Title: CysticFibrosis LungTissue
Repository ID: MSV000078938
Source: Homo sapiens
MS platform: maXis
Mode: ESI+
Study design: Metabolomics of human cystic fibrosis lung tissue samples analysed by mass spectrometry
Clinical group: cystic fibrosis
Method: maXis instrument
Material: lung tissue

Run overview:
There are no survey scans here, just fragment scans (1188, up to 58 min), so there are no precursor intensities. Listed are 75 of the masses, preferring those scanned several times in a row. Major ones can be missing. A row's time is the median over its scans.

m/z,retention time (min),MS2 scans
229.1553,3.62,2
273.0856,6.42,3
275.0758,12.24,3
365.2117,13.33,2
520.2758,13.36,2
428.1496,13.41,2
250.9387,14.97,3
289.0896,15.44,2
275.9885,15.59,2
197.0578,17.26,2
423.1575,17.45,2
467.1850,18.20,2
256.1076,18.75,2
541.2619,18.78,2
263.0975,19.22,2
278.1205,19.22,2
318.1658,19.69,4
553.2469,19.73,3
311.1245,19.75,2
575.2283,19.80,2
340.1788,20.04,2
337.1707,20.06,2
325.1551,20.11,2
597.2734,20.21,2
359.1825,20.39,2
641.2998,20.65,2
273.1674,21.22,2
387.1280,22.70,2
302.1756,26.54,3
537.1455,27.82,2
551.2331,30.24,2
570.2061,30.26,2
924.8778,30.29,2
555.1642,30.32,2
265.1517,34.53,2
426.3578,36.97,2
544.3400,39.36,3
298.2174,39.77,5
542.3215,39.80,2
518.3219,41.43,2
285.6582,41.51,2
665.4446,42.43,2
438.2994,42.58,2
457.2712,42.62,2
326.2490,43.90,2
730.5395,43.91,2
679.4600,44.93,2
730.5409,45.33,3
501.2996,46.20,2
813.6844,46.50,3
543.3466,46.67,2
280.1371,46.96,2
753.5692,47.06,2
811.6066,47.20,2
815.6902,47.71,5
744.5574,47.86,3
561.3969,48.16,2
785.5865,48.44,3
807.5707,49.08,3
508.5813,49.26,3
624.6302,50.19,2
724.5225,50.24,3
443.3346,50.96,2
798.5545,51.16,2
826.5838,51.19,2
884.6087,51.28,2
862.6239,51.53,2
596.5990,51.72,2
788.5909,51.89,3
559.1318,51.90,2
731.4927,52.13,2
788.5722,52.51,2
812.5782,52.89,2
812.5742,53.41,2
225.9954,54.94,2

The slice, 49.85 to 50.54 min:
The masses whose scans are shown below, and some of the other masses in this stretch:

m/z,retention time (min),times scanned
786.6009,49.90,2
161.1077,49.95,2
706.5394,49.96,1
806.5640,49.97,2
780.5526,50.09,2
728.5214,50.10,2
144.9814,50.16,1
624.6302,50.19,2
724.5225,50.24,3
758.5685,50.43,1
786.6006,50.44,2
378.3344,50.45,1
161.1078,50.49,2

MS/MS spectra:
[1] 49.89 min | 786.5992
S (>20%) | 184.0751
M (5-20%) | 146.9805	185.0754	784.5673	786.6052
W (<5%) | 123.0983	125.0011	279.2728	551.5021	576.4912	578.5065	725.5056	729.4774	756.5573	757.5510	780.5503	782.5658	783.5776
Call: Composition C44H85NO8P+; not identified further.

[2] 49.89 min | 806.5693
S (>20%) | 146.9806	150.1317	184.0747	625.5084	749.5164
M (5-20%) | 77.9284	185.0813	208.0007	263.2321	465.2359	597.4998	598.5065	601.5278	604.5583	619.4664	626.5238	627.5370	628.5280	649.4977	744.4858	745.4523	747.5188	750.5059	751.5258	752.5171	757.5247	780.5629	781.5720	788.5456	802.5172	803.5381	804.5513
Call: Likely the lipid PC 38:6 (C46H80NO8P, [M+H]+).
Peaks: 780.5629 C44H79NO8P+ (loss of C2H2); 757.5247 C45H74O7P+; 752.5171 C42H75NO8P+ (loss of C4H6); 751.5258 C43H76O8P+ (loss of C3H5N); 750.5059 C42H73NO8P+ (loss of C4H8); 749.5164 C43H74O8P+ (loss of C3H7N); 627.5370 C41H71O4+; 619.4664 C34H68O7P+; 185.0813 C9H13O4+

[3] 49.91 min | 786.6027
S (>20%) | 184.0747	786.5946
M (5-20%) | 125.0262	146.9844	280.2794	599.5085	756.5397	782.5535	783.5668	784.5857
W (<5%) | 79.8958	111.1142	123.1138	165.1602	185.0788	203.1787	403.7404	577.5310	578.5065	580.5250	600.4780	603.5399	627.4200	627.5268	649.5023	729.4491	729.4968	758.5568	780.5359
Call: Composition C44H85NO8P+; not identified further. Likely class: Glycerophospholipids.
Peaks: 786.5946 precursor; 603.5399 C39H71O4+; 146.9844 C4H4O4P+

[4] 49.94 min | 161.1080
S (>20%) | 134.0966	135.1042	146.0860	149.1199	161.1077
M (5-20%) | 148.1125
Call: Ion formula probably C10H13N2+.

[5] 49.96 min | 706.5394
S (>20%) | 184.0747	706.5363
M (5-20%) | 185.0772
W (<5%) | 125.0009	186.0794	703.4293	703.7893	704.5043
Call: Ion C38H77NO8P+, likely [M+H]+ of C38H76NO8P; structure open. A better scan would help confirm this.

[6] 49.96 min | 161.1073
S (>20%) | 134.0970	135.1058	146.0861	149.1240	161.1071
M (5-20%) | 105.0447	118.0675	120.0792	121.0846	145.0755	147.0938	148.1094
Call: Ion C10H13N2+, likely [M+H]+ of C10H12N2; structure open.

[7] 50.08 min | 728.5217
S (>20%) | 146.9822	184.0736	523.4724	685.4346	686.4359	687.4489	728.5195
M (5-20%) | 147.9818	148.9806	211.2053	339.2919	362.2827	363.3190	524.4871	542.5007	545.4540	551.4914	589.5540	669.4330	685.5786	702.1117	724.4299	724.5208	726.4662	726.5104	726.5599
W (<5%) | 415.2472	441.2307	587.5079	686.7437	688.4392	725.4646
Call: Ion formula probably C38H76NNaO8P+. Another ion of the same compound would help confirm this.

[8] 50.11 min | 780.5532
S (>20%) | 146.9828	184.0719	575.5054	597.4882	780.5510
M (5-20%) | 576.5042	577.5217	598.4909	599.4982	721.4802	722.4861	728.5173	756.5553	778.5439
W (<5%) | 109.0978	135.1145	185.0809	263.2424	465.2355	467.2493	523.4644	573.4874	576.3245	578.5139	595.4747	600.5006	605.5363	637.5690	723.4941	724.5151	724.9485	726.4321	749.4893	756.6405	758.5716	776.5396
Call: Tentatively the lipid PC 36:5 (C44H78NO8P, [M+H]+).
Peaks: 780.5510 precursor; 728.5173 C40H75NO8P+ (loss of C4H4); 723.4941 C41H72O8P+ (loss of C3H7N); 721.4802 C41H70O8P+ (loss of C3H9N); 578.5139 C36H68NO4+; 577.5217 C37H69O4+; 575.5054 C37H67O4+; 573.4874 C37H65O4+; 185.0809 C9H13O4+; 184.0719 C5H15NO4P+; 146.9828 C4H4O4P+

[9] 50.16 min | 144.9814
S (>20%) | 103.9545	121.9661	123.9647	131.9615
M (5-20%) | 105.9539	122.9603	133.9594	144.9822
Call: Likely inorganic or metal-containing ion.

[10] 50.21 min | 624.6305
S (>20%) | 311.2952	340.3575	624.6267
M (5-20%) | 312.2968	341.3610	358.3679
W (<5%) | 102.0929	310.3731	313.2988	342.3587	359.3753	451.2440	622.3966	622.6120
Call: Tentatively 2-[2-hydroxyethyl(octadecyl)amino]ethyl octadecanoate, CCCCCCCCCCCCCCCCCCN(CCO)CCOC(=O)CCCCCCCCCCCCCCCCC or a related isomer (C40H81NO3, [M+H]+).
Peaks: 624.6267 precursor; 358.3679 C22H48NO2+; 340.3575 C22H46NO+; 311.2952 C20H39O2+; 102.0929 C5H12NO+

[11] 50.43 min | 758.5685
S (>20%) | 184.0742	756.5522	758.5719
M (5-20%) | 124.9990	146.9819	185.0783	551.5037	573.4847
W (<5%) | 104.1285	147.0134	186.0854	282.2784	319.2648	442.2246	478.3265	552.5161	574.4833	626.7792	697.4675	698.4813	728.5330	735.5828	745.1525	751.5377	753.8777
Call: Ion C42H81NO8P+, likely [M+H]+ of C42H80NO8P; structure open.
Peaks: 758.5719 precursor; 574.4833 C36H64NO4+; 573.4847 C37H65O4+; 551.5037 C35H67O4+; 124.9990 C2H6O4P+

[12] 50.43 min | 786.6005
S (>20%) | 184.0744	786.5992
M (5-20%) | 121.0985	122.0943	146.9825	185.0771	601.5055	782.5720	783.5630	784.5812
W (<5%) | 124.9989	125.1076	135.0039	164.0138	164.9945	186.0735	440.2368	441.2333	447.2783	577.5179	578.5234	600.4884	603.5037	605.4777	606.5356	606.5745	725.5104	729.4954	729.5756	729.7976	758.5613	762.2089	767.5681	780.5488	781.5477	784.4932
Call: Composition C44H85NO8P+; not identified further.
Peaks: 786.5992 precursor; 758.5613 C42H81NO8P+ (loss of C2H4); 440.2368 C19H39NO8P+; 164.9945 C4H6O5P+; 146.9825 C4H4O4P+; 124.9989 C2H6O4P+

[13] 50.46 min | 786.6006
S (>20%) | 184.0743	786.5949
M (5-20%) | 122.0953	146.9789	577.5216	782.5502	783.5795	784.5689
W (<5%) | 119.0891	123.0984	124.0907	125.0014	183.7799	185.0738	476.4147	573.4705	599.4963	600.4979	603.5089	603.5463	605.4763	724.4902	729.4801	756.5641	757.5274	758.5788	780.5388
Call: Ion formula probably C44H85NO8P+. A better scan would help confirm this.
Peaks: 786.5949 precursor; 577.5216 C37H69O4+; 122.0953 C8H12N+

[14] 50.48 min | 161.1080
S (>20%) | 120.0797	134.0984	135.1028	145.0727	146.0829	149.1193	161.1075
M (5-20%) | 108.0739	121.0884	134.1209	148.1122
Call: Ion formula probably C10H13N2+.
Peaks: 161.1075 precursor; 134.0984 C9H12N+ (loss of HCN); 120.0797 C8H10N+ (loss of C2H3N)

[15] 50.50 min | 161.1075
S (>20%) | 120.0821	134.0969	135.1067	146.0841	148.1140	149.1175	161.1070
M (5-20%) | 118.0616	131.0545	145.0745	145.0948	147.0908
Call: Ion C10H13N2+, likely [M+H]+ of C10H12N2; structure open.
Peaks: 161.1070 precursor; 147.0908 C9H11N2+ (loss of CH2); 145.0745 C9H9N2+ (loss of CH4); 134.0969 C9H12N+ (loss of HCN); 120.0821 C8H10N+ (loss of C2H3N)

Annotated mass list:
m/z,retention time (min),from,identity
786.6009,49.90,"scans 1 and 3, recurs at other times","C44H85NO8P+ (perhaps background, or a peak's tail)"
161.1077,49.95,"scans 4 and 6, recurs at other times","probably C10H12N2 [M+H]+ (perhaps background, or a peak's tail)"
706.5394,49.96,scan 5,probably C38H76NO8P [M+H]+
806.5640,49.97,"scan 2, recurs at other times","likely PC 38:6, C46H80NO8P [M+H]+ (perhaps background, or a peak's tail)"
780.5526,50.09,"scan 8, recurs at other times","tentatively PC 36:5, C44H78NO8P [M+H]+ (perhaps background, or a peak's tail)"
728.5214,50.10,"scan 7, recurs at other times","tentatively C38H76NNaO8P+ (perhaps background, or a peak's tail)"
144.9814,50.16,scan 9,probably an inorganic or metal-containing ion
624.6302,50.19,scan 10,"tentatively 2-[2-hydroxyethyl(octadecyl)amino]ethyl octadecanoate or an isomer, C40H81NO3 [M+H]+, usually a lab contaminant"
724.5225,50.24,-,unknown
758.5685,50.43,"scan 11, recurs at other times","probably C42H80NO8P [M+H]+ (perhaps background, or a peak's tail)"
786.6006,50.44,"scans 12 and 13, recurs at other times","C44H85NO8P+ (perhaps background, or a peak's tail)"
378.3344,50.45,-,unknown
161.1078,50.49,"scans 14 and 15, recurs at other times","probably C10H12N2 [M+H]+ (perhaps background, or a peak's tail)"